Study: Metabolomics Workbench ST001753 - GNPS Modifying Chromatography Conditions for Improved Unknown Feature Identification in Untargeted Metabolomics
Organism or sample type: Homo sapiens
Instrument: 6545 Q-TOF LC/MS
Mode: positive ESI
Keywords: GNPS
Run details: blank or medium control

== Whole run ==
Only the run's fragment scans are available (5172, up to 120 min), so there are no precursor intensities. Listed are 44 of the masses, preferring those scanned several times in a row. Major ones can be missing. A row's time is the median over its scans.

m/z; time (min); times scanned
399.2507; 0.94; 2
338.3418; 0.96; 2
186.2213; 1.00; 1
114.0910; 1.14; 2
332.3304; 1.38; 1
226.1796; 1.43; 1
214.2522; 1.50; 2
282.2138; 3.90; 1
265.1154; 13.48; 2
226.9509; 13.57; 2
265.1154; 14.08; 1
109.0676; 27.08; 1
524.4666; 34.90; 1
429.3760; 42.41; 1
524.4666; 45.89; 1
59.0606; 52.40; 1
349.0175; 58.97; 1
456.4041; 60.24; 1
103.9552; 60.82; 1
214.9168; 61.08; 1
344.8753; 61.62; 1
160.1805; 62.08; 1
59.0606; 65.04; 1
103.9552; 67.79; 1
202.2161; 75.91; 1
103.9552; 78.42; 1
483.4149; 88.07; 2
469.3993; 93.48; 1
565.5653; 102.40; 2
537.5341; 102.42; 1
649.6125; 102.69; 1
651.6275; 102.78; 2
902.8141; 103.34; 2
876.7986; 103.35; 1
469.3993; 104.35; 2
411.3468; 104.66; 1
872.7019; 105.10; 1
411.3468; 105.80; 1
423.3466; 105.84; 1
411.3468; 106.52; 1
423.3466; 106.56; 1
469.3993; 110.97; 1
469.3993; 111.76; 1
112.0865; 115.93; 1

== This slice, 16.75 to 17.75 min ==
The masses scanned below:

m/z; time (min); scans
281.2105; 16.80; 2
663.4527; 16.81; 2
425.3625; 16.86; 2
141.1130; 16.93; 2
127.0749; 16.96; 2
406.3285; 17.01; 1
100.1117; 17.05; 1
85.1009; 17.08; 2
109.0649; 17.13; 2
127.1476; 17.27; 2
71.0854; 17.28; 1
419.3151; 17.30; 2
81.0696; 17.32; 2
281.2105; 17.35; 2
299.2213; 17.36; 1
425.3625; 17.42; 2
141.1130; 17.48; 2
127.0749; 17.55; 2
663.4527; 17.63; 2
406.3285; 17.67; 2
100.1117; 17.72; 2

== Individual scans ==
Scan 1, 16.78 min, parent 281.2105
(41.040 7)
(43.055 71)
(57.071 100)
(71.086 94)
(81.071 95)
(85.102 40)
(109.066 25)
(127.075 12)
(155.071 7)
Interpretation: Composition C17H29O3+; not identified further. Confidence 0.99.
Peaks:
- 41.040 C3H5+
- 57.071 C4H9+
- 71.086 C5H11+
- 81.071 C6H9+
- 85.102 C6H13+ loss of C11H16O3
- 109.066 C7H9O+ loss of C10H20O2
- 127.075 C7H11O2+ loss of C10H18O
- 155.071 C8H11O3+ loss of C9H18

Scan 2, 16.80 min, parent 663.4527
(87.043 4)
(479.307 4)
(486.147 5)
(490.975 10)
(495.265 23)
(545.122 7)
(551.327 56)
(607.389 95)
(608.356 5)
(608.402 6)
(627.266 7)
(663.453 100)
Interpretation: [M+H]+ of C42H63O4P, probably Tris(2,4-di-tert-butylphenyl)phosphate, CC(C)(C)c1ccc(OP(=O)(Oc2ccc(C(C)(C)C)cc2C(C)(C)C)Oc2ccc(C(C)(C)C)cc2C(C)(C)C)c(C(C)(C)C)c1. Confidence 0.74. Class: Organic phosphoric acids and derivatives.
Peaks:
- 495.265 C30H40O4P+ loss of C12H24
- 551.327 C34H48O4P+ loss of C8H16
- 607.389 C38H56O4P+ loss of C4H8
- 663.453 C42H64O4P+ precursor
Structure candidates for C42H63O4P [M+H]+, most likely first:
- Tris(2,4-di-tert-butylphenyl)phosphate, CC(C)(C)c1ccc(OP(=O)(Oc2ccc(C(C)(C)C)cc2C(C)(C)C)Oc2ccc(C(C)(C)C)cc2C(C)(C)C)c(C(C)(C)C)c1 0.74
- not listed 0.26

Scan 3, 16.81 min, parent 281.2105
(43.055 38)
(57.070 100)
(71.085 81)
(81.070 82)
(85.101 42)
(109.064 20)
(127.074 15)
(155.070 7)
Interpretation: Composition C17H29O3+; not identified further. Confidence 0.99.
Peaks:
- 43.055 C3H7+
- 57.070 C4H9+
- 71.085 C5H11+
- 81.070 C6H9+
- 85.101 C6H13+ loss of C11H16O3
- 155.070 C8H11O3+ loss of C9H18

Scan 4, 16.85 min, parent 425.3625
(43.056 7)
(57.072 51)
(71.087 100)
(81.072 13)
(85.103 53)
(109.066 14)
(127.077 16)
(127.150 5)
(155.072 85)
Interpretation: Tentative composition C26H49O4+. This spectrum alone may not be enough to confirm it. Much of the strong signal is not assigned to this ion.

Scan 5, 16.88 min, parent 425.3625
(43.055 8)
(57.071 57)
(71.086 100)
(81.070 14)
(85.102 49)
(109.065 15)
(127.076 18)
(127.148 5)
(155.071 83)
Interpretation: Level 2: DINCH | C26H48O4 | [M+H]+ | CC(C)CCCCCCOC(=O)C1CCCCC1C(=O)OCCCCCCC(C)C.
Peaks:
- 57.071 C4H9+ from *CC(C)C
- 71.086 C5H11+ from *CCC(C)C
- 81.070 C6H9+
- 85.102 C6H13+ from *CCCC(C)C
- 109.065 C7H9O+
- 127.076 C7H11O2+
- 127.148 C9H19+ from *CCCCCCC(C)C
- 155.071 C8H11O3+

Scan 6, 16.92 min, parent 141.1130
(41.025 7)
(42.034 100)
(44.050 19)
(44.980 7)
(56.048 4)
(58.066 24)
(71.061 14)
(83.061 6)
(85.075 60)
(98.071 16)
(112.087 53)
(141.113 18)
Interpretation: C6H12N4, seen as [M+H]+. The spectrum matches Methenamine, C1N2CN3CN1CN(C2)C3 (MSI level 2). Compound class: Organoheterocyclic compounds > Triazinanes.
Peaks:
- 42.034 C2H4N+ loss of C4H9N3
- 44.050 C2H6N+ loss of C4H7N3
- 58.066 C3H8N+ loss of C3H5N3
- 71.061 C3H7N2+ loss of C3H6N2
- 83.061 C4H7N2+ loss of C2H6N2
- 98.071 C4H8N3+ loss of C2H5N
- 112.087 C5H10N3+ loss of CH3N
- 141.113 C6H13N4+ precursor

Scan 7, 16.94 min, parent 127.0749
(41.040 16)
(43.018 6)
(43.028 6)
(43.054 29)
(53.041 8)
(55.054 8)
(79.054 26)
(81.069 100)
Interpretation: Ion C7H11O2+, likely [M+H]+ of C7H10O2; structure open. Confidence 0.91.
Peaks:
- 43.018 C2H3O+ loss of C5H8O
- 43.054 C3H7+ loss of C4H4O2
- 55.054 C4H7+ loss of C3H4O2
- 79.054 C6H7+ loss of CH4O2
- 81.069 C6H9+ loss of CH2O2

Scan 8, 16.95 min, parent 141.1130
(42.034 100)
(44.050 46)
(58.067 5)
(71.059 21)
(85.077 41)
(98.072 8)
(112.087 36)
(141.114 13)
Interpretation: C6H12N4, seen as [M+H]+. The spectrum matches Methenamine, C1N2CN3CN1CN(C2)C3 (MSI level 2).
Peaks:
- 42.034 C2H4N+ loss of C4H9N3
- 44.050 C2H6N+ loss of C4H7N3
- 85.077 C4H9N2+ loss of C2H4N2
- 98.072 C4H8N3+ loss of C2H5N
- 112.087 C5H10N3+ loss of CH3N
- 141.114 C6H13N4+ precursor

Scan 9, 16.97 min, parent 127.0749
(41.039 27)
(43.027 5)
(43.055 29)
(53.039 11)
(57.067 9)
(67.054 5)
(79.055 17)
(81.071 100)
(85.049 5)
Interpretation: Composition C7H11O2+; not identified further. Confidence 1.00.
Peaks:
- 41.039 C3H5+ loss of C4H6O2
- 43.055 C3H7+ loss of C4H4O2
- 53.039 C4H5+ loss of C3H6O2
- 67.054 C5H7+ loss of C2H4O2
- 79.055 C6H7+ loss of CH4O2
- 81.071 C6H9+ loss of CH2O2

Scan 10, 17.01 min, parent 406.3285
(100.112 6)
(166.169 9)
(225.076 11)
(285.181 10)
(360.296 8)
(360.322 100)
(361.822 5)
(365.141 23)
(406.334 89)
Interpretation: Precursor loses CH2O2 to 360.322. Fragments with one fitting formula: 100.112 C6H14N+. No formula scored well. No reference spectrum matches.

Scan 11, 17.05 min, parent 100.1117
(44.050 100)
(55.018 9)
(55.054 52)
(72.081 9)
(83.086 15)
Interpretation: Ion C6H14N+, likely [M+H]+ of C6H13N; structure open. Confidence 0.97.
Peaks:
- 44.050 C2H6N+ loss of C4H8
- 55.054 C4H7+ loss of C2H7N
- 72.081 C4H10N+ loss of C2H4
- 83.086 C6H11+ loss of NH3
Structure candidates for C6H13N [M+H]+, most likely first:
- CC1CCCCN1 0.06
- Hexamethyleneimine, C1CCCNCC1 0.04
- 4-Methylpiperidine, CC1CCNCC1 0.03
- not listed 0.87

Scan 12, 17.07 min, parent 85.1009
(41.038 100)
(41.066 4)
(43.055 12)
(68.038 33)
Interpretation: Composition C6H13+; not identified further. Confidence 0.96.
Peaks:
- 41.038 C3H5+ loss of C3H8
- 43.055 C3H7+ loss of C3H6

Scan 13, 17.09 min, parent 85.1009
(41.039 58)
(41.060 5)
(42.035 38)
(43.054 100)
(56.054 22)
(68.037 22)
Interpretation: Composition C6H13+; not identified further. Confidence 0.93.
Peaks:
- 41.039 C3H5+ loss of C3H8
- 43.054 C3H7+ loss of C3H6

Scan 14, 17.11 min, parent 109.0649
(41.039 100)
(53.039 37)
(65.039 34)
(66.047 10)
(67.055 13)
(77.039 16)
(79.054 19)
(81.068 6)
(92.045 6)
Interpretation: Tentative composition C7H9O+. Confidence 0.87.
Peaks:
- 41.039 C3H5+ loss of C4H4O
- 53.039 C4H5+ loss of C3H4O
- 65.039 C5H5+ loss of C2H4O
- 67.055 C5H7+ loss of C2H2O
- 77.039 C6H5+ loss of CH4O
- 79.054 C6H7+ loss of CH2O

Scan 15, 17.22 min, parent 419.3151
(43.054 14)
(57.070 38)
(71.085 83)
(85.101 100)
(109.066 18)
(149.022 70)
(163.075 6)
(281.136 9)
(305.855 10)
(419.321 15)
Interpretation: Putatively Bis(3,5,5-trimethylhexyl) phthalate (C26H42O4, [M+H]+): CC(CCOC(=O)c1ccccc1C(=O)OCCC(C)CC(C)(C)C)CC(C)(C)C Isomers are not excluded.
Peaks:
- 43.054 C3H7+
- 57.070 C4H9+
- 71.085 C5H11+
- 85.101 C6H13+
- 419.321 C26H43O4+ precursor

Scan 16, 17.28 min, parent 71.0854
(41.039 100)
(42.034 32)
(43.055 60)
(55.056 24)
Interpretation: Composition C5H11+; not identified further. May be an in-source fragment. Confidence 0.98.
Peaks:
- 41.039 C3H5+ loss of C2H6
- 43.055 C3H7+ loss of C2H4

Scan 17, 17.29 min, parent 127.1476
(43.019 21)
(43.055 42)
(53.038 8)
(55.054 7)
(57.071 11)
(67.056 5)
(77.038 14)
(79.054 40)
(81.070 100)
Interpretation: Composition C9H19+; not identified further. Much of the strong signal is not assigned to this ion.

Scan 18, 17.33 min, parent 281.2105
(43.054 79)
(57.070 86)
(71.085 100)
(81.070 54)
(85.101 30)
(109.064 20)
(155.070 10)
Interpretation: Composition C17H29O3+; not identified further. Confidence 0.99.
Peaks:
- 43.054 C3H7+
- 57.070 C4H9+
- 71.085 C5H11+
- 81.070 C6H9+
- 85.101 C6H13+ loss of C11H16O3
- 109.064 C7H9O+ loss of C10H20O2
- 155.070 C8H11O3+ loss of C9H18

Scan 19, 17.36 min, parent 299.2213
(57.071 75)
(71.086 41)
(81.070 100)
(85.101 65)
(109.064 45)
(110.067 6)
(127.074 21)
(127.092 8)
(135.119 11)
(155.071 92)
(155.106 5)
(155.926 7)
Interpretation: Composition C17H31O4+; not identified further. This ion alone may not settle the call. Confidence 0.92.
Peaks:
- 57.071 C4H9+
- 71.086 C5H11+
- 81.070 C6H9+
- 85.101 C6H13+
- 127.074 C7H11O2+ loss of C10H20O2
- 155.071 C8H11O3+ loss of C9H20O
- 155.106 C9H15O2+ loss of C8H16O2

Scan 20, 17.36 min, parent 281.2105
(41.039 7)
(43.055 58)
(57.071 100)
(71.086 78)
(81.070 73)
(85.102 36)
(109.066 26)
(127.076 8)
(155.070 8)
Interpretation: Composition C17H29O3+; not identified further. Confidence 0.99.
Peaks:
- 41.039 C3H5+
- 43.055 C3H7+
- 57.071 C4H9+
- 71.086 C5H11+
- 81.070 C6H9+
- 85.102 C6H13+ loss of C11H16O3
- 109.066 C7H9O+ loss of C10H20O2
- 127.076 C7H11O2+ loss of C10H18O
- 155.070 C8H11O3+ loss of C9H18

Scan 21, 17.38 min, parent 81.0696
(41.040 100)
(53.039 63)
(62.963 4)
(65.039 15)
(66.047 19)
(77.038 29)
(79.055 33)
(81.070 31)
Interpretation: Tentative composition C6H9+. May be an in-source fragment. Confidence 0.73.
Peaks:
- 41.040 C3H5+ loss of C3H4
- 53.039 C4H5+ loss of C2H4
- 65.039 C5H5+ loss of CH4
- 81.070 C6H9+ precursor

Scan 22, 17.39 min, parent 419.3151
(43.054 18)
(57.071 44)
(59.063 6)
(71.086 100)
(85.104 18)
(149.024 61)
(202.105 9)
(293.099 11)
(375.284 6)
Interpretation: Tentative composition C26H43O4+. This spectrum alone may not be enough to confirm it. Confidence 0.76.
Peaks:
- 43.054 C3H7+
- 71.086 C5H11+
- 149.024 C8H5O3+

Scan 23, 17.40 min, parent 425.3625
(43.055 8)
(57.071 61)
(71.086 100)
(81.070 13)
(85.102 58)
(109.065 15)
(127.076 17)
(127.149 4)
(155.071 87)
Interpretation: Putatively DINCH (C26H48O4, [M+H]+): C(C)(C)CCCCCCOC(=O)C1CCCCC1C(=O)OCCCCCCC(C)C.
Peaks:
- 57.071 C4H9+ from *CC(C)C
- 71.086 C5H11+ from *CCC(C)C
- 81.070 C6H9+
- 85.102 C6H13+ from *CCCC(C)C
- 109.065 C7H9O+
- 127.076 C7H11O2+
- 127.149 C9H19+ from *CCCCCCC(C)C
- 155.071 C8H11O3+

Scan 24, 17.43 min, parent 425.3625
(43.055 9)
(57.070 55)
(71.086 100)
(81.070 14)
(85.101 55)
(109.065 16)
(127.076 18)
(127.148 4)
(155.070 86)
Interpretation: Neutral formula C26H48O4 ([M+H]+); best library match DINCH, SMILES CC(C)CCCCCCOC(=O)C1CCCCC1C(=O)OCCCCCCC(C)C.
Peaks:
- 57.070 C4H9+ from *CC(C)C
- 71.086 C5H11+ from *CCC(C)C
- 81.070 C6H9+
- 85.101 C6H13+ from *CCCC(C)C
- 109.065 C7H9O+
- 127.076 C7H11O2+
- 127.148 C9H19+ from *CCCCCCC(C)C
- 155.070 C8H11O3+

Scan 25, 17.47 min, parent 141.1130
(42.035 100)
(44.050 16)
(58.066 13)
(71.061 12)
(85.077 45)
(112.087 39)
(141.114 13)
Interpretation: C6H12N4, seen as [M+H]+. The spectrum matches Methenamine, C1N2CN3CN1CN(C2)C3 (MSI level 2).
Peaks:
- 42.035 C2H4N+ loss of C4H9N3
- 44.050 C2H6N+ loss of C4H7N3
- 58.066 C3H8N+ loss of C3H5N3
- 71.061 C3H7N2+ loss of C3H6N2
- 85.077 C4H9N2+ loss of C2H4N2
- 112.087 C5H10N3+ loss of CH3N
- 141.114 C6H13N4+ precursor

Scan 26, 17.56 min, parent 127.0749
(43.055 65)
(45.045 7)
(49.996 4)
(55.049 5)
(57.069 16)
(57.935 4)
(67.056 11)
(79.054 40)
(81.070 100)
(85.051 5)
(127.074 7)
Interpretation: Ion C7H11O2+, likely [M+H]+ of C7H10O2; structure open. Confidence 0.89.
Peaks:
- 43.055 C3H7+ loss of C4H4O2
- 79.054 C6H7+ loss of CH4O2
- 81.070 C6H9+ loss of CH2O2
- 127.074 C7H11O2+ precursor

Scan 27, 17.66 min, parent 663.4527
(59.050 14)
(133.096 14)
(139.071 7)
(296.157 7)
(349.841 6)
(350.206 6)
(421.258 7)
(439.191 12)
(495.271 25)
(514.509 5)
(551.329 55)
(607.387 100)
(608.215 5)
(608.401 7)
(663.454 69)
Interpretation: [M+H]+ of C42H63O4P, probably Tris(2,4-di-tert-butylphenyl)phosphate, CC(C)(C)c1ccc(OP(=O)(Oc2ccc(C(C)(C)C)cc2C(C)(C)C)Oc2ccc(C(C)(C)C)cc2C(C)(C)C)c(C(C)(C)C)c1. Confidence 0.73.
Peaks:
- 59.050 C3H7O+
- 551.329 C34H48O4P+ loss of C8H16
- 607.387 C38H56O4P+ loss of C4H8
- 663.454 C42H64O4P+ precursor
Structure candidates for C42H63O4P [M+H]+, most likely first:
- Tris(2,4-di-tert-butylphenyl)phosphate, CC(C)(C)c1ccc(OP(=O)(Oc2ccc(C(C)(C)C)cc2C(C)(C)C)Oc2ccc(C(C)(C)C)cc2C(C)(C)C)c(C(C)(C)C)c1 0.73
- not listed 0.27

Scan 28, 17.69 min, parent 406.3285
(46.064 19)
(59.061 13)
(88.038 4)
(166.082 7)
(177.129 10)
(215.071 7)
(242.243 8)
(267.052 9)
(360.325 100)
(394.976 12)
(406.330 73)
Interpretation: Precursor loses CH2O2 to 360.325. Fragments with one fitting formula: 59.061 C2H7N2+, 46.064 C2H8N+. Tentative formulas, best first: C25H44NO3+ 0.50. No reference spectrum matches.

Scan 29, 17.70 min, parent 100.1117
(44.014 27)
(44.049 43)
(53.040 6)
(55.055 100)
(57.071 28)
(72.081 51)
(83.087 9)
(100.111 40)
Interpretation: Ion C6H14N+, likely [M+H]+ of C6H13N; structure open. Confidence 0.88.
Peaks:
- 44.049 C2H6N+ loss of C4H8
- 55.055 C4H7+ loss of C2H7N
- 72.081 C4H10N+ loss of C2H4
- 100.111 C6H14N+ precursor

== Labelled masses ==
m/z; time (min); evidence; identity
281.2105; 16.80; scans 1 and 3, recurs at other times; C17H29O3+ (perhaps background, or a peak's tail)
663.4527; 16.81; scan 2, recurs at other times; likely Tris(2,4-di-tert-butylphenyl)phosphate, C42H63O4P [M+H]+, usually a lab contaminant (perhaps background, or a peak's tail)
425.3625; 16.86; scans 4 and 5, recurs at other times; putatively DINCH, C26H48O4 [M+H]+, usually a lab contaminant (perhaps background, or a peak's tail)
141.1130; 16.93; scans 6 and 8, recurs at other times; putatively Methenamine, C6H12N4 [M+H]+, usually a lab contaminant (perhaps background, or a peak's tail)
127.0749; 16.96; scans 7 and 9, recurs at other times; probably C7H10O2 [M+H]+ (perhaps background, or a peak's tail)
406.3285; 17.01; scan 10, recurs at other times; unknown (perhaps background, or a peak's tail)
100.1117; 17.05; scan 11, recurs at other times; probably C6H13N [M+H]+ (perhaps background, or a peak's tail)
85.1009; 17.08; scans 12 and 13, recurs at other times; C6H13+ (perhaps background, or a peak's tail)
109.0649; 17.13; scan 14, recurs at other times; tentatively C7H9O+ (perhaps background, or a peak's tail)
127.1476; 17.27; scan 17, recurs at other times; probably C9H19+ (the spectrum may be mixed) (perhaps background, or a peak's tail)
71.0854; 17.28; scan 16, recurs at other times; probably C5H11+ (perhaps background, or a peak's tail)
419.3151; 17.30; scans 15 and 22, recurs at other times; putatively Bis(3,5,5-trimethylhexyl) phthalate or an isomer, C26H42O4 [M+H]+, usually a lab contaminant (perhaps background, or a peak's tail)
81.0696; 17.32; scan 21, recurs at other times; tentatively C6H9+ (perhaps background, or a peak's tail)
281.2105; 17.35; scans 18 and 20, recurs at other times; C17H29O3+ (perhaps background, or a peak's tail)
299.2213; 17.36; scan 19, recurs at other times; probably C17H31O4+ (perhaps background, or a peak's tail)
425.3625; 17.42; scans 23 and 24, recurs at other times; putatively DINCH, C26H48O4 [M+H]+, usually a lab contaminant (perhaps background, or a peak's tail)
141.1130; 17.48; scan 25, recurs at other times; putatively Methenamine, C6H12N4 [M+H]+, usually a lab contaminant (perhaps background, or a peak's tail)
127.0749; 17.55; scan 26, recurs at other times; probably C7H10O2 [M+H]+ (perhaps background, or a peak's tail)
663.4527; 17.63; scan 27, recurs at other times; likely Tris(2,4-di-tert-butylphenyl)phosphate, C42H63O4P [M+H]+, usually a lab contaminant (perhaps background, or a peak's tail)
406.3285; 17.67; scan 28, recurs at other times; unknown (perhaps background, or a peak's tail)
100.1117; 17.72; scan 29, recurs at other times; probably C6H13N [M+H]+ (perhaps background, or a peak's tail)